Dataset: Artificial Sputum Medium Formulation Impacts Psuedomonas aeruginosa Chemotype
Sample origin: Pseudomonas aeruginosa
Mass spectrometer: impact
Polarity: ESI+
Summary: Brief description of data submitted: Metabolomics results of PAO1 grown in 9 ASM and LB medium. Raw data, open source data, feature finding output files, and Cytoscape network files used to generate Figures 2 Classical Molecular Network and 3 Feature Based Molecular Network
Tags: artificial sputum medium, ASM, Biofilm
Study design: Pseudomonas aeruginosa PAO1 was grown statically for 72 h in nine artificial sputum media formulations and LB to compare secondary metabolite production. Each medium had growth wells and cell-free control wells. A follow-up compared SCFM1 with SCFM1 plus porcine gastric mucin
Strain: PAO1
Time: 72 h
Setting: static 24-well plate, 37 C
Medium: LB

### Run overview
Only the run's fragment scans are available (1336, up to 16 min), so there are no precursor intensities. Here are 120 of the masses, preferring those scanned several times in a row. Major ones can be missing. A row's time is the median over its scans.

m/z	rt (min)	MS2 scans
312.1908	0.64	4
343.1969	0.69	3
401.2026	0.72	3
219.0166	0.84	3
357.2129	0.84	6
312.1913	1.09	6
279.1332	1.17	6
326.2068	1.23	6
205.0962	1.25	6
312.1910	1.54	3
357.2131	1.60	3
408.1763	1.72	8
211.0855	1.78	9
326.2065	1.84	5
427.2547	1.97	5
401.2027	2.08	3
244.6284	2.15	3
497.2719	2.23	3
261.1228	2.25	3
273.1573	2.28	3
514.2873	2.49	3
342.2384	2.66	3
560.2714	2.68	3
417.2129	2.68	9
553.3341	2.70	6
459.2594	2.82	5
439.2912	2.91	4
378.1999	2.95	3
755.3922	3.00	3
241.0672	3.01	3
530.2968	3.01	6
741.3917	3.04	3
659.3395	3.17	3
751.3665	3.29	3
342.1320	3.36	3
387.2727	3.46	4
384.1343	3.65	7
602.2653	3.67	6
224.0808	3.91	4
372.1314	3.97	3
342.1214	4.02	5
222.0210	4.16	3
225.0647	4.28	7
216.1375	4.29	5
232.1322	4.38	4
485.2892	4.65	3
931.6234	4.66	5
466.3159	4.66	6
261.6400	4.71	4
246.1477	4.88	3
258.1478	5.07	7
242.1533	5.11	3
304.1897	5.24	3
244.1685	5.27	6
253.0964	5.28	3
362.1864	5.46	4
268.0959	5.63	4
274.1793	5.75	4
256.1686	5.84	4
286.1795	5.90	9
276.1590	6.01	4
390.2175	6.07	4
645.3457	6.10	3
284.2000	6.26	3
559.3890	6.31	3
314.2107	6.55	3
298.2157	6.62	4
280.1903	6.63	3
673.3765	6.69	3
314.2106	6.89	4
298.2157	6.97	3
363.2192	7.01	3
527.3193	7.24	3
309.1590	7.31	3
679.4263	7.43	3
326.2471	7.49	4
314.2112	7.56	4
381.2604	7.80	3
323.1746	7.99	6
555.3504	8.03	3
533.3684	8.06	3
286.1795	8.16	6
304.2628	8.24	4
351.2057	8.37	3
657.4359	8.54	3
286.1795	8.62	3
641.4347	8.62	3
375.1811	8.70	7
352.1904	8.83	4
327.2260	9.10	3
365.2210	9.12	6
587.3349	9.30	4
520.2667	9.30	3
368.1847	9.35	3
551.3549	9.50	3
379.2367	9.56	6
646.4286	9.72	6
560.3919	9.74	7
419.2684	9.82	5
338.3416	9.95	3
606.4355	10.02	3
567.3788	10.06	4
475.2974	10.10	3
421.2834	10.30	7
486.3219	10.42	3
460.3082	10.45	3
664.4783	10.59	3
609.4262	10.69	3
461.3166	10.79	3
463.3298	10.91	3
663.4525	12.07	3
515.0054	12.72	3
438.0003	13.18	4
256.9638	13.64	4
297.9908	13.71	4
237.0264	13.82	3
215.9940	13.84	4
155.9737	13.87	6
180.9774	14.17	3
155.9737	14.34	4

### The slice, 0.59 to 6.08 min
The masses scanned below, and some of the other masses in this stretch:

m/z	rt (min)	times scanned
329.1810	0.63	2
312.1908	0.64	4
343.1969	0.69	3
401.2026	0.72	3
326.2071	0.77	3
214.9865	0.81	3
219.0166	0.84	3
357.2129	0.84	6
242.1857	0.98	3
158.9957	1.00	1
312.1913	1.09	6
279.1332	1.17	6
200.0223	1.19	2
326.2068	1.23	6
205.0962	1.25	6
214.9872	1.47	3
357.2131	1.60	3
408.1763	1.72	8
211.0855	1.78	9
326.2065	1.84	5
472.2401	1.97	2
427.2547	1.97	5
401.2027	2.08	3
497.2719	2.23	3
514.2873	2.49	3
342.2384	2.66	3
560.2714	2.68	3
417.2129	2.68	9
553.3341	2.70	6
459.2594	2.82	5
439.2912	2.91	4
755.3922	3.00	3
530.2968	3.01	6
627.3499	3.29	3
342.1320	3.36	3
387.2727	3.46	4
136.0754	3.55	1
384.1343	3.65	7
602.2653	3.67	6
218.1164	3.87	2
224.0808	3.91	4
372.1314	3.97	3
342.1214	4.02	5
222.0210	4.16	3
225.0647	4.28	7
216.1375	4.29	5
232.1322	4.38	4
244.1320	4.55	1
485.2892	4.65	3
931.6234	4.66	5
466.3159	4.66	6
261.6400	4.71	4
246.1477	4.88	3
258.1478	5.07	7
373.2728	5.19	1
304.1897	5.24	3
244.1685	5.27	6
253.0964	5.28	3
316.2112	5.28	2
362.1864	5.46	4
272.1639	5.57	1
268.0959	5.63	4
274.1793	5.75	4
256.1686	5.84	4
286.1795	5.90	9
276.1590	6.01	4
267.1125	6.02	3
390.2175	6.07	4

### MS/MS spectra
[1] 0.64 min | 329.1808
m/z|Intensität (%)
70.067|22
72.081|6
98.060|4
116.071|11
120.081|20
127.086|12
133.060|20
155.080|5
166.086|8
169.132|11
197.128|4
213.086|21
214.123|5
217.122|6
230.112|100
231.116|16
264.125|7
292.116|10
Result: Tentatively Val-Pro-Asn, CC(C)C(N)C(=O)N1CCCC1C(=O)NC(CC(N)=O)C(=O)O or a related isomer (C14H24N4O5, [M+H]+).
Candidates for C14H24N4O5 [M+H]+, with the chance of each:
  39% Val-Pro-Asn, CC(C)C(N)C(=O)N1CCCC1C(=O)NC(CC(N)=O)C(=O)O
  61% other
Assigned peaks:
  72.081 C4H10N+
  98.060 C5H8NO+
  116.071 C5H10NO2+
  120.081 C8H10N+
  127.086 C6H11N2O+
  133.060 C4H9N2O3+ loss of C10H16N2O2
  155.080 C7H11N2O2+ loss of C7H14N2O3
  166.086 C9H12NO2+ loss of C5H13N3O3
  197.128 C10H17N2O2+ loss of C4H8N2O3
  213.086 C9H13N2O4+ loss of C5H12N2O
  230.112 C9H16N3O4+ loss of C5H9NO

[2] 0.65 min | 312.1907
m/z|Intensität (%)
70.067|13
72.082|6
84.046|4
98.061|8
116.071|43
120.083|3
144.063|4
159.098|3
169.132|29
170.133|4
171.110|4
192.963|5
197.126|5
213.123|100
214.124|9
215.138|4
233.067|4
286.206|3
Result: Tentatively Val-pro-pro, CC(C)C(N)C(=O)N1CCCC1C(=O)N1CCCC1C(=O)O or a related isomer (C15H25N3O4, [M+H]+). This scan alone may not settle the call.
Candidates for C15H25N3O4 [M+H]+, with the chance of each:
  40% Val-pro-pro, CC(C)C(N)C(=O)N1CCCC1C(=O)N1CCCC1C(=O)O
  4% CCCC(N)C(=O)N1CCCC1C(=O)N1CCCC1C(=O)O (in silico)
  56% other
Assigned peaks:
  72.082 C4H10N+
  98.061 C5H8NO+
  116.071 C5H10NO2+ loss of C10H16N2O2
  169.132 C9H17N2O+ loss of C6H9NO3
  213.123 C10H17N2O3+ loss of C5H9NO

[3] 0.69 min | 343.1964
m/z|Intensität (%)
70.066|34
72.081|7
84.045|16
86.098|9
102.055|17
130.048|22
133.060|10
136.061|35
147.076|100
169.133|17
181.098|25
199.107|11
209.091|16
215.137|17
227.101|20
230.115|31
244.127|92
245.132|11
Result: Ion C15H27N4O5+, likely [M+H]+ of C15H26N4O5; structure open.
Candidates for C15H26N4O5 [M+H]+, with the chance of each:
  48% Val-Pro-Gln, CC(C)C(N)C(=O)N1CCCC1C(=O)NC(CCC(N)=O)C(=O)O
  52% other
Assigned peaks:
  70.066 C4H8N+
  72.081 C4H10N+
  84.045 C4H6NO+
  102.055 C4H8NO2+
  133.060 C4H9N2O3+
  136.061 C4H10NO4+
  147.076 C5H11N2O3+ loss of C10H16N2O2
  169.133 C9H17N2O+ loss of C6H10N2O4
  181.098 C9H13N2O2+ loss of C6H14N2O3
  199.107 C9H15N2O3+ loss of C6H12N2O2
  209.091 C10H13N2O3+ loss of C5H14N2O2
  227.101 C10H15N2O4+ loss of C5H12N2O
  244.127 C10H18N3O4+ loss of C5H9NO

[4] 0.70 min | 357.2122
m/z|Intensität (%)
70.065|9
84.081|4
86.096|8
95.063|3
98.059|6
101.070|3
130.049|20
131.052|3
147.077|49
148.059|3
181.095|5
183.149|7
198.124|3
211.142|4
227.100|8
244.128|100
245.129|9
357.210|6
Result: Tentatively Ile-Pro-Gln, CCC(C)C(N)C(=O)N1CCCC1C(=O)NC(CCC(N)=O)C(=O)O or a related isomer (C16H28N4O5, [M+H]+).
Candidates for C16H28N4O5 [M+H]+, with the chance of each:
  38% Ile-Pro-Gln, CCC(C)C(N)C(=O)N1CCCC1C(=O)NC(CCC(N)=O)C(=O)O
  20% Leu-Pro-Gln, CC(C)CC(N)C(=O)N1CCCC1C(=O)NC(CCC(N)=O)C(=O)O
  42% other
Assigned peaks:
  70.065 C4H8N+
  86.096 C5H12N+
  98.059 C5H8NO+
  130.049 C5H8NO3+
  147.077 C5H11N2O3+
  183.149 C10H19N2O+ loss of C6H10N2O4
  244.128 C10H18N3O4+ loss of C6H11NO
  357.210 C16H29N4O5+ precursor

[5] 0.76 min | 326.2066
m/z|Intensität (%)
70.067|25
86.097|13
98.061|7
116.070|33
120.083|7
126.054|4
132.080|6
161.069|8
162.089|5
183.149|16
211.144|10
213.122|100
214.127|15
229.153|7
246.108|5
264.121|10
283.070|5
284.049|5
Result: Tentatively Ile-Pro-Pro, CCC(C)C(N)C(=O)N1CCCC1C(=O)N1CCCC1C(=O)O or a related isomer (C16H27N3O4, [M+H]+). Class: Polypeptides.
Candidates for C16H27N3O4 [M+H]+, with the chance of each:
  34% Ile-Pro-Pro, CCC(C)C(N)C(=O)N1CCCC1C(=O)N1CCCC1C(=O)O
  30% Leu-Pro-Pro, CC(C)CC(N)C(=O)N1CCCC1C(=O)N1CCCC1C(=O)O
  36% other
Assigned peaks:
  86.097 C5H12N+
  98.061 C5H8NO+
  116.070 C5H10NO2+
  126.054 C6H8NO2+
  132.080 C9H10N+ loss of C7H18N2O4
  183.149 C10H19N2O+ loss of C6H9NO3
  211.144 C11H19N2O2+ loss of C5H9NO2
  213.122 C10H17N2O3+ loss of C6H11NO
  229.153 C11H21N2O3+ loss of C5H7NO

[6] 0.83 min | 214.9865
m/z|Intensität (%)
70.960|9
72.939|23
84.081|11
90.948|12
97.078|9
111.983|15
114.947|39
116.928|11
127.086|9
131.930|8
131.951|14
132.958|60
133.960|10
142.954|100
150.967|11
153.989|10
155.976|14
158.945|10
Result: Likely inorganic or metal-containing ion.

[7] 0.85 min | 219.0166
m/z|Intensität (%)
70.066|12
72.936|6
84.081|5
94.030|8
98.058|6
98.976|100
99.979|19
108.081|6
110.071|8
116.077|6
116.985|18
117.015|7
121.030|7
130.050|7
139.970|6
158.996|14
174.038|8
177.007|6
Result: Likely inorganic or metal-containing ion. This scan alone may not settle the call.

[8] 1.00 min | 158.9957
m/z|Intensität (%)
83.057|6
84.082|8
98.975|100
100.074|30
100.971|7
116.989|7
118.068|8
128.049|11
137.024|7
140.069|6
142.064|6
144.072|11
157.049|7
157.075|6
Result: Neutral losses: C2H4O2 to 98.975. Formula: undetermined. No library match.

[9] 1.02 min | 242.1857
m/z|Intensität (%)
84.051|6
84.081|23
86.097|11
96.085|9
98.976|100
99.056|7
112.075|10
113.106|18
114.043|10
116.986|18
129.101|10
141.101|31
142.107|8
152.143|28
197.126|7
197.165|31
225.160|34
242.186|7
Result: Neutral losses: NH3 to 225.160, CH3NO to 197.165. Fragments with one fitting formula: 152.143 C10H18N+, 113.106 C6H13N2+, 99.056 C4H7N2O+, 86.097 C5H12N+, 84.081 C5H10N+. Formula: undetermined. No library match.

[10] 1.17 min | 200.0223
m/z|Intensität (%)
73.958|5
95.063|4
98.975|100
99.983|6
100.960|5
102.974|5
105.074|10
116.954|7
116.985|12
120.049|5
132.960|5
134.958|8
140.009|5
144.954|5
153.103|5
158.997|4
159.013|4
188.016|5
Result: Likely inorganic or metal-containing ion. This scan alone may not settle the call.

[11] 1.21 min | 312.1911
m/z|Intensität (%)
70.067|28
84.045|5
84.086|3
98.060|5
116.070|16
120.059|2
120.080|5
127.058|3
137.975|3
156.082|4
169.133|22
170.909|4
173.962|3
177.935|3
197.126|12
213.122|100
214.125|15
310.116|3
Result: Tentatively Val-pro-pro, CC(C)C(N)C(=O)N1CCCC1C(=O)N1CCCC1C(=O)O or a related isomer (C15H25N3O4, [M+H]+). This scan alone may not settle the call.
Candidates for C15H25N3O4 [M+H]+, with the chance of each:
  36% Val-pro-pro, CC(C)C(N)C(=O)N1CCCC1C(=O)N1CCCC1C(=O)O
  6% Pro-Val-Pro, CC(C)C(NC(=O)C1CCCN1)C(=O)N1CCCC1C(=O)O
  58% other
Assigned peaks:
  84.045 C4H6NO+
  98.060 C5H8NO+
  116.070 C5H10NO2+ loss of C10H16N2O2
  120.080 C8H10N+ loss of C7H16N2O4
  169.133 C9H17N2O+ loss of C6H9NO3
  213.122 C10H17N2O3+ loss of C5H9NO

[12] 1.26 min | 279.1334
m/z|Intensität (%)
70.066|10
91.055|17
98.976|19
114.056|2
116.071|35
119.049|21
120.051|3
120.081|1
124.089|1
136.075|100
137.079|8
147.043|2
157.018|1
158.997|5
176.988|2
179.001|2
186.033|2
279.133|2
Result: Tentatively tyrosyl-proline, NC(Cc1ccc(O)cc1)C(=O)N1CCCC1C(=O)O or a related isomer (C14H18N2O4, [M+H]+). This scan alone may not settle the call.
Assigned peaks:
  70.066 C4H8N+
  116.071 C5H10NO2+ loss of C9H9NO2
  119.049 C8H7O+ loss of C6H12N2O3
  136.075 C8H10NO+ loss of C6H9NO3
  279.133 C14H19N2O4+ precursor

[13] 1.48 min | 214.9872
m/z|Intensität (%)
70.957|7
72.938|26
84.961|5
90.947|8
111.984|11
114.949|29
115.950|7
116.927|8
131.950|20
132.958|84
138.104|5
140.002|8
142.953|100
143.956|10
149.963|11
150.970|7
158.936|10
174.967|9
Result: Likely inorganic or metal-containing ion.

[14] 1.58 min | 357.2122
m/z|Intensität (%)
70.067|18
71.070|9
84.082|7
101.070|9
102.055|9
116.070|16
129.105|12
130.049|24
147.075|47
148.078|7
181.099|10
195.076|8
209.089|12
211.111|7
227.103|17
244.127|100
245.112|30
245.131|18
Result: Ion C16H29N4O5+, likely [M+H]+ of C16H28N4O5; structure open.
Candidates for C16H28N4O5 [M+H]+, with the chance of each:
  15% Ile-Pro-Gln, CCC(C)C(N)C(=O)N1CCCC1C(=O)NC(CCC(N)=O)C(=O)O
  5% Leu-Pro-Gln, CC(C)CC(N)C(=O)N1CCCC1C(=O)NC(CCC(N)=O)C(=O)O
  3% CCC(C)C(N)C(=O)N1CCCC1C(=O)NCC(=O)NC(C)C(=O)O (in silico)
  77% other
Assigned peaks:
  101.070 C4H9N2O+
  102.055 C4H8NO2+
  116.070 C5H10NO2+
  130.049 C5H8NO3+
  147.075 C5H11N2O3+
  195.076 C9H11N2O3+ loss of C7H18N2O2
  209.089 C5H13N4O5+ loss of C11H16
  227.103 C10H15N2O4+ loss of C6H14N2O
  244.127 C10H18N3O4+ loss of C6H11NO
  245.112 C10H17N2O5+ loss of C6H12N2

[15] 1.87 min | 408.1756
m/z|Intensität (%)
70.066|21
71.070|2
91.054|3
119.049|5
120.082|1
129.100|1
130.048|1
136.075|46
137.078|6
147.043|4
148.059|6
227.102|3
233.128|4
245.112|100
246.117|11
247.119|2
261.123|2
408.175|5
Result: [M+H]+ of C19H25N3O7; probably Tyr-Pro-Glu, NC(Cc1ccc(O)cc1)C(=O)N1CCCC1C(=O)NC(CCC(=O)O)C(=O)O or a near isomer.
Assigned peaks:
  119.049 C8H7O+
  136.075 C8H10NO+
  147.043 C9H7O2+
  148.059 C5H10NO4+
  233.128 C13H17N2O2+ loss of C6H9NO5
  245.112 C10H17N2O5+ loss of C9H9NO2
  408.175 C19H26N3O7+ precursor

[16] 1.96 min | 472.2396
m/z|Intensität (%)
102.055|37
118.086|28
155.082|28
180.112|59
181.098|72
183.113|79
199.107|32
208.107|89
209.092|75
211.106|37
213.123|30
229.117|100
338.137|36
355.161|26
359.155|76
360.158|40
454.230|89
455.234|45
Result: Ion C20H34N5O8+, likely [M+H]+ of C20H33N5O8; structure open.
Candidates for C20H33N5O8 [M+H]+, with the chance of each:
  15% CC(C)C(NC(=O)C(CCC(=O)O)NC(=O)C1CCCN1C(=O)C(N)CCC(N)=O)C(=O)O (in silico)
  85% other
Assigned peaks:
  102.055 C4H8NO2+
  118.086 C5H12NO2+
  155.082 C7H11N2O2+
  180.112 C9H14N3O+
  183.113 C9H15N2O2+
  199.107 C9H15N2O3+
  208.107 C10H14N3O2+
  209.092 C10H13N2O3+
  213.123 C10H17N2O3+
  229.117 C10H17N2O4+
  355.161 C15H23N4O6+ loss of C5H11NO2
  359.155 C14H23N4O7+ loss of C6H11NO
  454.230 C20H32N5O7+ loss of H2O
  455.234 C20H33N5O7+•

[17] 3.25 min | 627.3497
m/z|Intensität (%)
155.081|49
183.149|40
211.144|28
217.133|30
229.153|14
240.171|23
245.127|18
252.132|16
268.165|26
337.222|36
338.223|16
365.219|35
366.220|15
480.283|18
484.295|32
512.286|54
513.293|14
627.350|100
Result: Ion C32H47N6O7+, likely [M+H]+ of C32H46N6O7; structure open. Class: Polypeptides.
Candidates for C32H46N6O7 [M+H]+, with the chance of each:
  14% Isoleucine, L-prolyl-phenylalanyl-prolylglycyl-prolyl-, CCC(C)C(NC(=O)C1CCCN1C(=O)CNC(=O)C1CCCN1C(=O)C(Cc1ccccc1)NC(=O)C1CCCN1)C(=O)O
  5% CC(C)CC(NC(=O)C1CCCN1C(=O)CNC(=O)C1CCCN1C(=O)C(N)Cc1ccccc1)C(=O)N1CCCC1C(=O)O (in silico)
  3% CCC(C)C(NC(=O)C1CCCN1C(=O)CNC(=O)C1CCCN1C(=O)C(N)Cc1ccccc1)C(=O)N1CCCC1C(=O)O (in silico)
  78% other
Assigned peaks:
  155.081 C7H11N2O2+
  183.149 C10H19N2O+
  211.144 C11H19N2O2+
  217.133 C13H17N2O+
  229.153 C11H21N2O3+
  240.171 C12H22N3O2+
  245.127 C14H17N2O2+
  268.165 C13H22N3O3+
  484.295 C31H38N3O2+
  512.286 C27H38N5O5+ loss of C5H9NO2
  627.350 C32H47N6O7+ precursor

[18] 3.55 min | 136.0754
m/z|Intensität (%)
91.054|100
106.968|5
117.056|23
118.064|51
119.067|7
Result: Ion formula C8H10NO+; adduct and structure open.
Assigned peaks:
  91.054 C7H7+ loss of CH3NO
  117.056 C8H7N+•

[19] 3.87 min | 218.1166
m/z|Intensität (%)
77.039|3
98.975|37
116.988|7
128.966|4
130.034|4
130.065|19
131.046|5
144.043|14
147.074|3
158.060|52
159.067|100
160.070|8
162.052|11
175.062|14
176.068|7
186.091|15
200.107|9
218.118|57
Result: Ion C13H16NO2+, likely [M+H]+ of C13H15NO2; structure open. Class: Quinolines and derivatives.
Candidates for C13H15NO2 [M+H]+, with the chance of each:
  10% 2-butyl-1-hydroxyquinolin-4-one, CCCCc1cc(=O)c2ccccc2n1O
  5% CC(C)Cc1cc(=O)c2ccccc2n1O (in silico)
  85% other
Assigned peaks:
  130.065 C9H8N+ loss of C4H8O2
  144.043 C9H6NO+ loss of C4H10O
  158.060 C10H8NO+ loss of C3H8O
  159.067 C10H9NO+•
  175.062 C10H9NO2+•
  186.091 C12H12NO+ loss of CH4O
  200.107 C13H14NO+ loss of H2O
  218.118 C13H16NO2+ precursor

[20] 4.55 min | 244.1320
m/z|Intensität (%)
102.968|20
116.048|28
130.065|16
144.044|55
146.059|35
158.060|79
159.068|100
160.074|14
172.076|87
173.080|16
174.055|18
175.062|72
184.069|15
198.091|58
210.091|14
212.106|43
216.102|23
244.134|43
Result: Ion formula C15H18NO2+; adduct and structure open. Class: Quinolines and derivatives.
Assigned peaks:
  116.048 C8H6N+ loss of C7H12O2
  130.065 C9H8N+ loss of C6H10O2
  144.044 C9H6NO+ loss of C6H12O
  146.059 C9H8NO+ loss of C6H10O
  158.060 C10H8NO+ loss of C5H10O
  159.068 C10H9NO+•
  160.074 C10H10NO+ loss of C5H8O
  172.076 C11H10NO+ loss of C4H8O
  174.055 C10H8NO2+ loss of C5H10
  175.062 C10H9NO2+•
  198.091 C13H12NO+ loss of C2H6O
  210.091 C14H12NO+
  212.106 C14H14NO+ loss of CH4O
  216.102 C13H14NO2+ loss of C2H4
  244.134 C15H18NO2+ precursor

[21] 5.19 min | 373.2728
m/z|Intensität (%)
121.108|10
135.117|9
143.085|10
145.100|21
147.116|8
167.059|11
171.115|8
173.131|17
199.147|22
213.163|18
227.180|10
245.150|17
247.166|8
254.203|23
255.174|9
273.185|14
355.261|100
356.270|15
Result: Ion formula C24H37O3+; adduct and structure open. Class: Steroids and steroid derivatives.
Assigned peaks:
  135.117 C10H15+
  143.085 C11H11+
  145.100 C11H13+
  147.116 C11H15+
  171.115 C13H15+
  199.147 C15H19+ loss of C9H18O3
  213.163 C16H21+ loss of C8H16O3
  227.180 C17H23+ loss of C7H14O3
  254.203 C19H26+•
  255.174 C18H23O+ loss of C6H14O2
  273.185 C18H25O2+ loss of C6H12O
  355.261 C24H35O2+ loss of H2O
  356.270 C24H36O2+•

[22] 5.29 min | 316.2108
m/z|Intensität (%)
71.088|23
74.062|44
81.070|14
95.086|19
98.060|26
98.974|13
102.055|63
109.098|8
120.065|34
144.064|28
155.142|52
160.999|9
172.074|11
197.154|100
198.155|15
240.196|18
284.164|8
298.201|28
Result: [M+H]+ of C16H29NO5; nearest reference CCCCCCCCCC(=O)CC(=O)NC(CCO)C(=O)O, or a close isomer.
Assigned peaks:
  81.070 C6H9+
  95.086 C7H11+
  98.060 C5H8NO+
  102.055 C4H8NO2+
  120.065 C4H10NO3+ loss of C12H20O2
  155.142 C10H19O+ loss of C6H11NO4
  197.154 C12H21O2+ loss of C4H9NO3
  240.196 C14H26NO2+ loss of C2H4O3
  298.201 C16H28NO4+ loss of H2O

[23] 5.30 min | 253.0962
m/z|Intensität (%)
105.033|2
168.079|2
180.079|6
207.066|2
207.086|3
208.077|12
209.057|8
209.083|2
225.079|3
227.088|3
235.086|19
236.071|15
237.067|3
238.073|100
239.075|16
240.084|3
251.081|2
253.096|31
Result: Ion C15H13N2O2+, likely [M+H]+ of C15H12N2O2; structure open. Class: Anthracenes.
Candidates for C15H12N2O2 [M+H]+, with the chance of each:
  35% 1-amino-4-(methylamino)anthracene-9,10-dione, CNc1ccc(N)c2c1C(=O)c1ccccc1C2=O
  3% 1,3-diamino-2-methylanthracene-9,10-dione, Cc1c(N)cc2c(c1N)C(=O)c1ccccc1C2=O
  3% 1-amino-2-(methylamino)anthracene-9,10-dione, CNc1ccc2c(c1N)C(=O)c1ccccc1C2=O
  59% other
Assigned peaks:
  208.077 C14H10NO+ loss of CH3NO
  235.086 C15H11N2O+ loss of H2O
  236.071 C15H10NO2+ loss of NH3
  238.073 C14H10N2O2+•
  253.096 C15H13N2O2+ precursor

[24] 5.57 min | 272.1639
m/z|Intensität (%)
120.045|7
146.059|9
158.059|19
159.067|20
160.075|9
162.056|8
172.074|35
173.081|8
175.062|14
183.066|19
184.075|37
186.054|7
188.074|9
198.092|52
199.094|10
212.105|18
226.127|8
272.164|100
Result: [M+H]+ of C17H21NO2. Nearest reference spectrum HMHQ-N-oxide:db, c1(C)c(O)c2ccccc2[n+]([O-])c1CC=CCCCC; the fit is partial, so an isomer is as likely.
Assigned peaks:
  146.059 C9H8NO+ loss of C8H14O
  158.059 C10H8NO+ loss of C7H14O
  159.067 C10H9NO+•
  160.075 C10H10NO+ loss of C7H12O
  172.074 C11H10NO+ loss of C6H12O
  183.066 C12H9NO+•
  184.075 C12H10NO+ loss of C5H12O
  198.092 C13H12NO+ loss of C4H10O
  272.164 C17H22NO2+ precursor

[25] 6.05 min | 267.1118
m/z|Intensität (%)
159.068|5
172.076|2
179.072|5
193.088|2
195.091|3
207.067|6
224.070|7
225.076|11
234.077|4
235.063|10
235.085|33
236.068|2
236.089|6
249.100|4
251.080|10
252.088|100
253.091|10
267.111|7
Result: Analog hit: 1-(Methylamino)-4-(2-hydroxyethylamino)anthraquinone | CNc1ccc(NCCO)c2c1C(=O)c1ccccc1C2=O | [M+H]+ | delta -30.0106 | -CH2O. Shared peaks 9, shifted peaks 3. Formula C16H14N2O2, [M+H]+. Treat the relationship as a lead only.
Assigned peaks:
  224.070 C14H10NO2+ loss of C2H5N
  235.063 C15H9NO2+•
  235.085 C15H11N2O+ loss of CH4O
  249.100 C16H13N2O+ loss of H2O
  251.080 C15H11N2O2+ loss of CH4
  252.088 C15H12N2O2+•
  267.111 C16H15N2O2+ precursor

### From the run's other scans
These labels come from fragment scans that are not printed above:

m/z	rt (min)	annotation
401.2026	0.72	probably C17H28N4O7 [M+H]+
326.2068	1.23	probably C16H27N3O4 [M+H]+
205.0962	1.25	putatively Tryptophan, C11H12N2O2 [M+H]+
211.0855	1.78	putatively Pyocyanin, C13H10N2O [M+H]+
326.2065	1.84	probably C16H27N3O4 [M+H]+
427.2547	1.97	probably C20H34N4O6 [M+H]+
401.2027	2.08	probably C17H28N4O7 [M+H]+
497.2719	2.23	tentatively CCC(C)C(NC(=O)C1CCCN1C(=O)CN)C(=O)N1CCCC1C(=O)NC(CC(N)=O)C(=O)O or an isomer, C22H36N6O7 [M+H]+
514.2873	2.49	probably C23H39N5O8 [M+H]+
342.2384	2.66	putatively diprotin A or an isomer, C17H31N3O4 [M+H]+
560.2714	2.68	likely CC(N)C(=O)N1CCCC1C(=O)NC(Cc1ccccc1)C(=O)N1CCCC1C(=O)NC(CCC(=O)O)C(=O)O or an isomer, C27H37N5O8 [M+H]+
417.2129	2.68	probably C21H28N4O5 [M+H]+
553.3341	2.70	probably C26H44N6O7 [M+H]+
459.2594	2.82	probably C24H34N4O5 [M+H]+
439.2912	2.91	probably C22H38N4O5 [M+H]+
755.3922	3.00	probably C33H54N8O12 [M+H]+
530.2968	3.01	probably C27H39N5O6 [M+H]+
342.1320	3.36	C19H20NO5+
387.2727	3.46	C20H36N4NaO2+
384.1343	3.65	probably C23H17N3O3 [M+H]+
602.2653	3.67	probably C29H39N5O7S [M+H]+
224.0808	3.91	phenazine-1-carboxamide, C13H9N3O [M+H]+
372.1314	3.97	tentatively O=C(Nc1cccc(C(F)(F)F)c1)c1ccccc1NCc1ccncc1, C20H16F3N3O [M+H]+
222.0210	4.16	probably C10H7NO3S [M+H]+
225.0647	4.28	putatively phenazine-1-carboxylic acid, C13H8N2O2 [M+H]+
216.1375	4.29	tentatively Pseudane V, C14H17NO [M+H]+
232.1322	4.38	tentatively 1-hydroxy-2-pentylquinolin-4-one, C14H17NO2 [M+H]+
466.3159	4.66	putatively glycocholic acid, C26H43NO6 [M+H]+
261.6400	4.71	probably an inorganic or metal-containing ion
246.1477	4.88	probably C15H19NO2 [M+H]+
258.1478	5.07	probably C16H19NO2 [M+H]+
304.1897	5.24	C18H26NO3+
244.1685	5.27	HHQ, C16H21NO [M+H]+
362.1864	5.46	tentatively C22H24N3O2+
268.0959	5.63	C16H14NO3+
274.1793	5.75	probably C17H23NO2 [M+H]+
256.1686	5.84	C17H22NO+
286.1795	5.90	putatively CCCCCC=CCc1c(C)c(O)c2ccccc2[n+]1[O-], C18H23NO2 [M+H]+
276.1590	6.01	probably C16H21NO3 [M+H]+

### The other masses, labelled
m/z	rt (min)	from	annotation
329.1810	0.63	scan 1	tentatively Val-Pro-Asn or an isomer, C14H24N4O5 [M+H]+
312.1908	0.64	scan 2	tentatively Val-pro-pro or an isomer, C15H25N3O4 [M+H]+
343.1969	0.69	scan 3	probably C15H26N4O5 [M+H]+
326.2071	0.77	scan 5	tentatively Ile-Pro-Pro or an isomer, C16H27N3O4 [M+H]+
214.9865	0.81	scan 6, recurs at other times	probably an inorganic or metal-containing ion (perhaps background, or a peak's tail)
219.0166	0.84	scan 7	probably an inorganic or metal-containing ion
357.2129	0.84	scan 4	tentatively Ile-Pro-Gln or an isomer, C16H28N4O5 [M+H]+
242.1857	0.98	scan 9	unassigned
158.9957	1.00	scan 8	unassigned
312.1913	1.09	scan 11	tentatively Val-pro-pro or an isomer, C15H25N3O4 [M+H]+
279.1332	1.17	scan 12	tentatively tyrosyl-proline or an isomer, C14H18N2O4 [M+H]+
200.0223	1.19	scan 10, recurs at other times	probably an inorganic or metal-containing ion (perhaps background, or a peak's tail)
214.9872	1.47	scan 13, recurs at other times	probably an inorganic or metal-containing ion (perhaps background, or a peak's tail)
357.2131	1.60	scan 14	probably C16H28N4O5 [M+H]+
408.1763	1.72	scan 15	likely Tyr-Pro-Glu or an isomer, C19H25N3O7 [M+H]+
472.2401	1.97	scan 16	probably C20H33N5O8 [M+H]+
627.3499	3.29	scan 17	probably C32H46N6O7 [M+H]+
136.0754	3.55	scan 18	C8H10NO+
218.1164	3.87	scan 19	probably C13H15NO2 [M+H]+
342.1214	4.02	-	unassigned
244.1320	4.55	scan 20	C15H18NO2+
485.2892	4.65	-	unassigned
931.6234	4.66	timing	probably [2M+H]+ of the molecule that gives 466.3159 (putatively glycocholic acid)
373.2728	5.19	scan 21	C24H37O3+
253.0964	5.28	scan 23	probably C15H12N2O2 [M+H]+
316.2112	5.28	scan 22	tentatively CCCCCCCCCC(=O)CC(=O)NC(CCO)C(=O)O or an isomer, C16H29NO5 [M+H]+
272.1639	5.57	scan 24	tentatively HMHQ-N-oxide:db or an isomer, C17H21NO2 [M+H]+
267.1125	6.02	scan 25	probably C16H14N2O2 [M+H]+
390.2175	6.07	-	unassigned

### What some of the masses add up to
- At 4.66 min, 2 masses probably come from one molecule, putatively glycocholic acid (C26H43NO6): 466.3159 [M+H]+ and 931.6234 [2M+H]+.